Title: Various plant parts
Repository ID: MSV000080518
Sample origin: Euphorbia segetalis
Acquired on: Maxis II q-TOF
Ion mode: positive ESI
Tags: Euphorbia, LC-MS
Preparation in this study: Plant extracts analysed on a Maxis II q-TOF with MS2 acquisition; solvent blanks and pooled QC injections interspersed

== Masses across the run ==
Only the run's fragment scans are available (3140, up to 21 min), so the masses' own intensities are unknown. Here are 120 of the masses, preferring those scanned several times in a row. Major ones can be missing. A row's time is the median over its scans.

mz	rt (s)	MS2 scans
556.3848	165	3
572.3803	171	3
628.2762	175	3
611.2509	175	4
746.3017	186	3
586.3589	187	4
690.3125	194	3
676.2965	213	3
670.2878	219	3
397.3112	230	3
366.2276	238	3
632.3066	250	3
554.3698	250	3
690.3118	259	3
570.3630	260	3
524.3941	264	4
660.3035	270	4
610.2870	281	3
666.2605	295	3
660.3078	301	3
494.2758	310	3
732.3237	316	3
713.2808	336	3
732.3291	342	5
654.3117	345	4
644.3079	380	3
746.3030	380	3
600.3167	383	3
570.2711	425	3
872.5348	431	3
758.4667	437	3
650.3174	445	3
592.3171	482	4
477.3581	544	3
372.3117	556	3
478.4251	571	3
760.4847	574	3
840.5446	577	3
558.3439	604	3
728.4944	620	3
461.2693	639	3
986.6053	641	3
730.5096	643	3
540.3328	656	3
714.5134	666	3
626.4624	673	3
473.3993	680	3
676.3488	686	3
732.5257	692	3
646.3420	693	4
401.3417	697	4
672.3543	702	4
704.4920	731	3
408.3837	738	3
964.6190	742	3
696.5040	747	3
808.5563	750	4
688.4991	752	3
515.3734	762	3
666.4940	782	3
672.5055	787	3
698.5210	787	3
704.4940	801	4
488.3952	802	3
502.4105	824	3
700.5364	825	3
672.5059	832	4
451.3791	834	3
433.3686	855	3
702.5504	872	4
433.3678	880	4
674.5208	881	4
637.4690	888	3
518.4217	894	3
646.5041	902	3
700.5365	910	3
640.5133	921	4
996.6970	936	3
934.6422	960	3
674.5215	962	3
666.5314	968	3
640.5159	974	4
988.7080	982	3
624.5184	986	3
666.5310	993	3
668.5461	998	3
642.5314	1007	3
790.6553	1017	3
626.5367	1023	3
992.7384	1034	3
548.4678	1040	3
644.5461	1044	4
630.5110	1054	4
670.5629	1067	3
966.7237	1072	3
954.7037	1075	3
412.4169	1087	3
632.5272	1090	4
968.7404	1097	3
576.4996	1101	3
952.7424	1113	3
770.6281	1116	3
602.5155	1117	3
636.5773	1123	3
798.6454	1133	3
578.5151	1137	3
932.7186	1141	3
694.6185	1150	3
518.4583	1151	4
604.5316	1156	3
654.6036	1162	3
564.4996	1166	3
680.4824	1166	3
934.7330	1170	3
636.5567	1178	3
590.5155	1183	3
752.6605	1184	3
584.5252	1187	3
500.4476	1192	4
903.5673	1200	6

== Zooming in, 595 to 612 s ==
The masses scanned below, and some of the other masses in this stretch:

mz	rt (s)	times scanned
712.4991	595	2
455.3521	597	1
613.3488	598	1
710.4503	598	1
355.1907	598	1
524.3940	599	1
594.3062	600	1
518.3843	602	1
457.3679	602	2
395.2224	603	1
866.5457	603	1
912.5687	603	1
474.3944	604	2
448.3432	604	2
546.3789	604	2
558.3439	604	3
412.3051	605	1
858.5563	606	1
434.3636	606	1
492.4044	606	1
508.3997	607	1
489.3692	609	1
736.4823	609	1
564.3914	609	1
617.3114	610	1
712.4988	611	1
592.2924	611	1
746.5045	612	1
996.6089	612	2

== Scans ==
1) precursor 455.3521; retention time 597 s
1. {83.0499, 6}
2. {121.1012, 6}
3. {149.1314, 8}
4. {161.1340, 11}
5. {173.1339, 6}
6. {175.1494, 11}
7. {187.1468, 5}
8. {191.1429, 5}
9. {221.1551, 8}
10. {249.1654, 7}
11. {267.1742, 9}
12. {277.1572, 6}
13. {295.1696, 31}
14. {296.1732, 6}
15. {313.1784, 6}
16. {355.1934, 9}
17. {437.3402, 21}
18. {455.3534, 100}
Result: Composition C30H47O3+; not identified further.

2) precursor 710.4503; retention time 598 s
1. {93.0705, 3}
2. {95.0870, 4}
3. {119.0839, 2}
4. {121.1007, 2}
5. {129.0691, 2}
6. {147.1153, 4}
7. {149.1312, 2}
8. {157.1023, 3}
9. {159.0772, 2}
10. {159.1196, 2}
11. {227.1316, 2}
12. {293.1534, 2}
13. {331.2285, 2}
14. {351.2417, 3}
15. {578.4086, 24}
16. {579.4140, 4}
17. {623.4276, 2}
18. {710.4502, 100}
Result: Fragments with one fitting formula: 129.0691 C10H9+. Formula: undetermined. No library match.

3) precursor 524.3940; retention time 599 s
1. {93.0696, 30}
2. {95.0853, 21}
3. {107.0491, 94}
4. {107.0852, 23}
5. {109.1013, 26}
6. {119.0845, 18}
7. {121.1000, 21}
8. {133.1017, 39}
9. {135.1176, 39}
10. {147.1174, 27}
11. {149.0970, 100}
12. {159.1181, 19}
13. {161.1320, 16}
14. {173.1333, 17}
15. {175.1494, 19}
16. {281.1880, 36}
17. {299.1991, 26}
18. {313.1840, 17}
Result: Best ion formula, uncertain: C30H54NO6+. This scan alone may not settle the call.
Fragment ions: 93.0696 = C7H9+ | 95.0853 = C7H11+ | 107.0491 = C7H7O+ | 107.0852 = C8H11+ | 109.1013 = C8H13+ | 119.0845 = C9H11+ | 147.1174 = C11H15+ | 161.1320 = C12H17+ | 281.1880 = C20H25O+

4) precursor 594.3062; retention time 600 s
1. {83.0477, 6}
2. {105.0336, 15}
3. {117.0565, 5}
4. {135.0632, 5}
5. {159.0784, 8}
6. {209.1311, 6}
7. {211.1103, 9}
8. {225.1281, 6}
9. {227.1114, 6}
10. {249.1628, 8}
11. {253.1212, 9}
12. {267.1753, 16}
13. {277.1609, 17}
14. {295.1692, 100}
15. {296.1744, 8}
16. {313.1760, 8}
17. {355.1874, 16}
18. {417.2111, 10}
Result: Likely formula C34H40O8 ([M+NH4]+, ion C34H44NO8+). Likely class: Prenol lipids.
Fragment ions: 105.0336 = C7H5O+ | 209.1311 = C16H17+ | 211.1103 = C15H15O+ | 227.1114 = C8H19O7+ | 249.1628 = C19H21+ | 253.1212 = C17H17O2+ | 295.1692 = C20H23O2+

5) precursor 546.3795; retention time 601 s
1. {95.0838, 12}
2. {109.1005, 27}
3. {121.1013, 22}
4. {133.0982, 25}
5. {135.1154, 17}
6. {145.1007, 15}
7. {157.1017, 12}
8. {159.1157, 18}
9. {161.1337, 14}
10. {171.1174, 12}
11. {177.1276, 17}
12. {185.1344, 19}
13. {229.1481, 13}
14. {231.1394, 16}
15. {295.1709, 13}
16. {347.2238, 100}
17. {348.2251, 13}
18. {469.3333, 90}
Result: Fragments with one fitting formula: 159.1157 C12H15+, 145.1007 C11H13+, 109.1005 C8H13+. Formula: undetermined. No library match.

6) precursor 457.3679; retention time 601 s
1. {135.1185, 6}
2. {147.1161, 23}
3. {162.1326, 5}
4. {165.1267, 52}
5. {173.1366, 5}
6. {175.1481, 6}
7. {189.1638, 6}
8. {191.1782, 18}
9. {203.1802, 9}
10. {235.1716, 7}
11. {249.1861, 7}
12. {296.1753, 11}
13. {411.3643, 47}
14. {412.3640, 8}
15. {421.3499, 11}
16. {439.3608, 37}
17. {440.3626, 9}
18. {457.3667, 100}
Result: Composition C30H49O3+; not identified further. This scan alone may not settle the call.

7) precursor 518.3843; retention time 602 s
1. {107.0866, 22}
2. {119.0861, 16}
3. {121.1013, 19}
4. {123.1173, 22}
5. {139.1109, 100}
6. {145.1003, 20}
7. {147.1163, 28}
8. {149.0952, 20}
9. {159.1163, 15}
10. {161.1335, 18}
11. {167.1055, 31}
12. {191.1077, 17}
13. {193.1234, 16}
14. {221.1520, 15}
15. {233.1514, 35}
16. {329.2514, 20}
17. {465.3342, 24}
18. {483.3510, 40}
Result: Likely formula C31H48O5 ([M+NH4]+, ion C31H52NO5+).
Fragment ions: 119.0861 = C9H11+ | 123.1173 = C9H15+ | 139.1109 = C9H15O+ | 145.1003 = C11H13+ | 147.1163 = C11H15+ | 149.0952 = C10H13O+ | 159.1163 = C12H15+ | 167.1055 = C10H15O2+ | 221.1520 = C14H21O2+ | 465.3342 = C31H45O3+ loss of 2 H2O + NH3

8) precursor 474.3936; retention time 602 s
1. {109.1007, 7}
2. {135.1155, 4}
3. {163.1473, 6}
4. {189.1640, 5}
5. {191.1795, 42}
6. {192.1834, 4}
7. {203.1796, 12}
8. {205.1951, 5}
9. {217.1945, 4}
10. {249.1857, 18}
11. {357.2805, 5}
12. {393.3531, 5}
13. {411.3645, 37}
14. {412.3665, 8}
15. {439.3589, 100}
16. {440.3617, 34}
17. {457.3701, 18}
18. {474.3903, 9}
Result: Best ion formula, uncertain: C30H52NO3+. This scan alone may not settle the call.

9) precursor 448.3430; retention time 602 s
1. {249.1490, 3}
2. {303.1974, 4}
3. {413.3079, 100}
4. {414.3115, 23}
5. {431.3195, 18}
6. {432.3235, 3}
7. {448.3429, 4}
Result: Likely formula C27H42O4 ([M+NH4]+, ion C27H46NO4+).

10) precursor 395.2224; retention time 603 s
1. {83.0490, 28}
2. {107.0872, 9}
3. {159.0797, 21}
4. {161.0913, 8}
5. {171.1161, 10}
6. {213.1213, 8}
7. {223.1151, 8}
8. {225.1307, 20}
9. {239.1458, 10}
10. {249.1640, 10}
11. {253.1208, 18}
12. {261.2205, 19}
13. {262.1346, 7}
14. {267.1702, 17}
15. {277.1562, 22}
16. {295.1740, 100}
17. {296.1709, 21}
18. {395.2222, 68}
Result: Best ion formula, uncertain: C25H31O4+.

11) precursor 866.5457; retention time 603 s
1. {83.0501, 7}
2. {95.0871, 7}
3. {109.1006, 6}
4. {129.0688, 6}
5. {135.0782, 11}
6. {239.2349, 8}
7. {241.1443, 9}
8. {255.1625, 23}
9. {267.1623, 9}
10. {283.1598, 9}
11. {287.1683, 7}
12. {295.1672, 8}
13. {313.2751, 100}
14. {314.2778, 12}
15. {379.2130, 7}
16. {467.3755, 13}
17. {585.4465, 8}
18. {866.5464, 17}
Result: Fragments with one fitting formula: 129.0688 C10H9+, 109.1006 C8H13+. Formula: undetermined. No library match.

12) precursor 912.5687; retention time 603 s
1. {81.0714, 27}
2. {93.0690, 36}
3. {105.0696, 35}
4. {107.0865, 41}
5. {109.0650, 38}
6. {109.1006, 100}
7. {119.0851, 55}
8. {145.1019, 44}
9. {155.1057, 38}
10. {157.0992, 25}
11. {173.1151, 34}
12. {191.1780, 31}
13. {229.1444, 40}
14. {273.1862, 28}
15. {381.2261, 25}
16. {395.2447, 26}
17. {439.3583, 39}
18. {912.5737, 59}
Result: Fragments with one fitting formula: 119.0851 C9H11+, 109.1006 C8H13+, 109.0650 C7H9O+, 105.0696 C8H9+, 93.0690 C7H9+. Formula: undetermined. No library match.

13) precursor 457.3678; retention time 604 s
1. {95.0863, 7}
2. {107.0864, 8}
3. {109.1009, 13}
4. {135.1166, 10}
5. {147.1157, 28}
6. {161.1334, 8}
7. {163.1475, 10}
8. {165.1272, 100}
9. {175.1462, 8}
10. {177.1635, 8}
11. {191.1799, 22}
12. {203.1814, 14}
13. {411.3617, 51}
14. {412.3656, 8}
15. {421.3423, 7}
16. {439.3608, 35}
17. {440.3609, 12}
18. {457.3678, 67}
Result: Likely formula C30H48O3 ([M+H]+, ion C30H49O3+). Likely class: Prenol lipids.
Chance of each structure for C30H48O3 [M+H]+: Oleanolic acid, CC1(C)CCC2(C(=O)O)CCC3(C)C(=CCC4C5(C)CCC(O)C(C)(C)C5CCC43C)C2C1 (0.11) | Betulinic Acid, C=C(C)C1CCC2(C(=O)O)CCC3(C)C(CCC4C5(C)CCC(O)C(C)(C)C5CCC43C)C12 (0.06) | Ursolic acid, CC1CCC2(C(=O)O)CCC3(C)C(=CCC4C5(C)CCC(O)C(C)(C)C5CCC43C)C2C1C (0.06) | Katonic acid, CC1(C(=O)O)CCC2(C)CCC3(C)C(=CCC4C5(C)CCC(O)C(C)(C)C5CCC43C)C2C1 (0.03) | not listed (0.74)
Fragment ions: 95.0863 = C7H11+ | 109.1009 = C8H13+ | 135.1166 = C10H15+ | 147.1157 = C11H15+ | 163.1475 = C12H19+ | 165.1272 = C11H17O+ | 177.1635 = C13H21+ | 191.1799 = C14H23+ | 411.3617 = C29H47O+ loss of CH2O2 | 457.3678 = C30H49O3+ precursor

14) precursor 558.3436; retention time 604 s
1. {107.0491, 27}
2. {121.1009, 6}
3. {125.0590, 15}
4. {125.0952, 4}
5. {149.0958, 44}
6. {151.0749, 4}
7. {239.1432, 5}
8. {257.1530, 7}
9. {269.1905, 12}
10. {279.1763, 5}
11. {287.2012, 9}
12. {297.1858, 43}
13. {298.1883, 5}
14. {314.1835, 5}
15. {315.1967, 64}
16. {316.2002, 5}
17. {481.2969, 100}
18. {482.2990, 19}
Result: Best ion formula, uncertain: C32H48NO7+.

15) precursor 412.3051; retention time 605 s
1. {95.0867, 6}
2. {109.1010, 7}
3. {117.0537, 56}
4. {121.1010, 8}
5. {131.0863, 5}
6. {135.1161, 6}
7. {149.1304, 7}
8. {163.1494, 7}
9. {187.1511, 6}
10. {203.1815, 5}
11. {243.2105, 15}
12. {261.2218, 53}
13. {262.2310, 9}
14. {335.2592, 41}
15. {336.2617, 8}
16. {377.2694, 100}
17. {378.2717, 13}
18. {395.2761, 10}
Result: Best ion formula, uncertain: C23H42NO5+.
Fragment ions: 109.1010 = C8H13+ | 117.0537 = C5H9O3+ | 135.1161 = C10H15+ | 261.2218 = C18H29O+ | 377.2694 = C23H37O4+ loss of H2O + NH3

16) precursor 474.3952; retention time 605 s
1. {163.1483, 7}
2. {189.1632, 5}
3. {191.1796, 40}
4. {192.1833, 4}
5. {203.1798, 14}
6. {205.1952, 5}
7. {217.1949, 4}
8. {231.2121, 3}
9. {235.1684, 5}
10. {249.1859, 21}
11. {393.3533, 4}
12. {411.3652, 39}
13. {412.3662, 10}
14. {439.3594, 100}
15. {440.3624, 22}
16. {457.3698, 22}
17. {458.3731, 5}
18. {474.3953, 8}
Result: Composition C30H52NO3+; not identified further. This scan alone may not settle the call.

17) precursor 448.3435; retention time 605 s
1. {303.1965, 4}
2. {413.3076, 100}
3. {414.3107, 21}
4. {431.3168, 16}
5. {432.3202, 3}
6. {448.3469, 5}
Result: Composition C27H46NO4+; not identified further. This scan alone may not settle the call.

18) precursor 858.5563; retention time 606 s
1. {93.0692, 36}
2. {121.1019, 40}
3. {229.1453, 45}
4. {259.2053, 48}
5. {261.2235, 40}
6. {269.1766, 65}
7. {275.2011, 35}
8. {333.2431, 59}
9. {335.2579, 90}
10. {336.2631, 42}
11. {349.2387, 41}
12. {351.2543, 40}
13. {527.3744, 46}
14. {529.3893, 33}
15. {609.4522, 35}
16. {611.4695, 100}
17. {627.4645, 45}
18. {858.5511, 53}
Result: Fragments with one fitting formula: 93.0692 C7H9+. Formula: undetermined. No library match.

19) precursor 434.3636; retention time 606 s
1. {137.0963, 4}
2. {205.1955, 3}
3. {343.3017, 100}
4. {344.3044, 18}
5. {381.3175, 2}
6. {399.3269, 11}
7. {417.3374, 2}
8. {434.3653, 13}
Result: Composition C27H48NO3+; not identified further. This scan alone may not settle the call.

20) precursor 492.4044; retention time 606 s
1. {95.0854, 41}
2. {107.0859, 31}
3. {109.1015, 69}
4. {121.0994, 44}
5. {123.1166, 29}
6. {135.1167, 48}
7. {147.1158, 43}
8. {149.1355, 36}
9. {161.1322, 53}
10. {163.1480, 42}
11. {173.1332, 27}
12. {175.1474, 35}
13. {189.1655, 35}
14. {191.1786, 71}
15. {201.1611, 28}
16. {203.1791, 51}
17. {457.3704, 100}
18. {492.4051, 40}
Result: Likely formula C30H50O4 ([M+NH4]+, ion C30H54NO4+). This scan alone may not settle the call.
Fragment ions: 95.0854 = C7H11+ | 107.0859 = C8H11+ | 109.1015 = C8H13+ | 123.1166 = C9H15+ | 135.1167 = C10H15+ | 147.1158 = C11H15+ | 161.1322 = C12H17+ | 163.1480 = C12H19+ | 175.1474 = C13H19+ | 191.1786 = C14H23+ | 203.1791 = C15H23+ | 492.4051 = C30H54NO4+ precursor

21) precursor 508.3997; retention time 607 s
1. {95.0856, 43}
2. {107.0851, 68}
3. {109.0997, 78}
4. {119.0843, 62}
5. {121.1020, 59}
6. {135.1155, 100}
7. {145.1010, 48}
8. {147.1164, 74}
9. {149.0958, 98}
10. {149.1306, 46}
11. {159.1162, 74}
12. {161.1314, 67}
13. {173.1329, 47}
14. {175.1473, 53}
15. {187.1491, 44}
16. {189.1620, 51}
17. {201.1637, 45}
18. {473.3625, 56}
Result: Likely formula C30H50O5 ([M+NH4]+, ion C30H54NO5+).
Fragment ions: 95.0856 = C7H11+ | 107.0851 = C8H11+ | 119.0843 = C9H11+ | 135.1155 = C10H15+ | 145.1010 = C11H13+ | 147.1164 = C11H15+ | 149.0958 = C10H13O+ | 159.1162 = C12H15+ | 161.1314 = C12H17+ | 173.1329 = C13H17+ | 175.1473 = C13H19+ | 201.1637 = C15H21+ | 473.3625 = C30H49O4+ loss of H2O + NH3

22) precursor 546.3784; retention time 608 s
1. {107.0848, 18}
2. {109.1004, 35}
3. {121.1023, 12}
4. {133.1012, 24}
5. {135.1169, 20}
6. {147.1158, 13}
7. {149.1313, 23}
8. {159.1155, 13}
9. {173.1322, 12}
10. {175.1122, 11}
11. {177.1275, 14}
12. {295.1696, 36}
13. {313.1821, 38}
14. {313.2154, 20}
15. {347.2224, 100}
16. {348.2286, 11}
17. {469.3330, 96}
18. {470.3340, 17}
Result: Likely formula C32H48O6 ([M+NH4]+, ion C32H52NO6+).
Fragment ions: 107.0848 = C8H11+ | 109.1004 = C8H13+ | 135.1169 = C10H15+ | 147.1158 = C11H15+ | 149.1313 = C11H17+ | 159.1155 = C12H15+ | 173.1322 = C13H17+ | 175.1122 = C12H15O+ | 177.1275 = C12H17O+ | 295.1696 = C20H23O2+ | 313.2154 = C21H29O2+ | 347.2224 = C21H31O4+

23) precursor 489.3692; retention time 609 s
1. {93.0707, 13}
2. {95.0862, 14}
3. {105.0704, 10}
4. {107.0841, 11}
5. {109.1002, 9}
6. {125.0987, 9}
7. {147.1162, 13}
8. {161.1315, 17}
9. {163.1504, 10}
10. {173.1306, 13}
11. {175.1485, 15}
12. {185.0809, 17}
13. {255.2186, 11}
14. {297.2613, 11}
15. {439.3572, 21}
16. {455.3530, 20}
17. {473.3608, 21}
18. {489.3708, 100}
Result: Fragments with one fitting formula: 161.1315 C12H17+, 147.1162 C11H15+, 109.1002 C8H13+, 105.0704 C8H9+. Formula: undetermined. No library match.

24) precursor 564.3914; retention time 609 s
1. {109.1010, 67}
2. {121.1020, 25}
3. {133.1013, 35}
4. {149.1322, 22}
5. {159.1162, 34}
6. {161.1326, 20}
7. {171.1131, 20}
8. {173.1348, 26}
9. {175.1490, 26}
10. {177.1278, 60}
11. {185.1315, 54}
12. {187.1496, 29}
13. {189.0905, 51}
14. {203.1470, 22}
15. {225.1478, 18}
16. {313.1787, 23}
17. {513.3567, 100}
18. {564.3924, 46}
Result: Fragments with one fitting formula: 161.1326 C12H17+, 159.1162 C12H15+, 149.1322 C11H17+, 109.1010 C8H13+. Formula: undetermined. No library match.

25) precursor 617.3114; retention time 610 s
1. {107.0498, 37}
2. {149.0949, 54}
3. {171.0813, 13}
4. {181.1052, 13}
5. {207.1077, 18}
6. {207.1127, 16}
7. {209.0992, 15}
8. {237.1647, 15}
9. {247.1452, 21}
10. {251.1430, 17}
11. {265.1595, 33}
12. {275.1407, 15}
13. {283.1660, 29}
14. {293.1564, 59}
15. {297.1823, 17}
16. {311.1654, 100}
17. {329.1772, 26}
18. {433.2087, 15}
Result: Formula: undetermined. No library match.

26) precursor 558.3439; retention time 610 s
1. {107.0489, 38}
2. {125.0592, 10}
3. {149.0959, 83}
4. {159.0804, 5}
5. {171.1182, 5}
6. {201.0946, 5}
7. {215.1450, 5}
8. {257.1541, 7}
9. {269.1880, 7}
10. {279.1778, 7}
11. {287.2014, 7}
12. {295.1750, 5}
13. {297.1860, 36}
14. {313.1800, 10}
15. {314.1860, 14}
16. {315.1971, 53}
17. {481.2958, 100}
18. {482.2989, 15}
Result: Best ion formula, uncertain: C32H48NO7+.
Fragment ions: 107.0489 = C7H7O+ | 125.0592 = C7H9O2+ | 149.0959 = C10H13O+ | 159.0804 = C11H11O+ | 257.1541 = C17H21O2+ | 295.1750 = C13H27O7+ | 313.1800 = C20H25O3+ | 314.1860 = C20H26O3+• | 481.2958 = C30H41O5+ loss of C2H7NO2

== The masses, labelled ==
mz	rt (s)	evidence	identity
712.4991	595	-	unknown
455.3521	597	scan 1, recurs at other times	probably C30H47O3+ (perhaps background, or a peak's tail)
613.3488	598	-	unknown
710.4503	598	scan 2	unknown
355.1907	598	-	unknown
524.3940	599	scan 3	tentatively C30H54NO6+
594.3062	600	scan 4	probably C34H40O8 [M+NH4]+
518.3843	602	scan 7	probably C31H48O5 [M+NH4]+
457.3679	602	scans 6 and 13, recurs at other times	probably C30H48O3 [M+H]+ (perhaps background, or a peak's tail)
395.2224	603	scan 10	tentatively C25H31O4+
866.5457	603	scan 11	unknown
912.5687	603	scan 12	unknown
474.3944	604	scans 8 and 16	tentatively C30H52NO3+
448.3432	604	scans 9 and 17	probably C27H42O4 [M+NH4]+
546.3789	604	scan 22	probably C32H48O6 [M+NH4]+
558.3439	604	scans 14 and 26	tentatively C32H48NO7+
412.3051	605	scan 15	tentatively C23H42NO5+
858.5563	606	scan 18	unknown
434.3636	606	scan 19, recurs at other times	probably C27H48NO3+ (perhaps background, or a peak's tail)
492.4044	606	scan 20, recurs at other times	probably C30H50O4 [M+NH4]+ (perhaps background, or a peak's tail)
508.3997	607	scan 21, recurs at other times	probably C30H50O5 [M+NH4]+ (perhaps background, or a peak's tail)
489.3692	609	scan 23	unknown
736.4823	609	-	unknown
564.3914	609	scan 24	unknown
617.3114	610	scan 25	unknown
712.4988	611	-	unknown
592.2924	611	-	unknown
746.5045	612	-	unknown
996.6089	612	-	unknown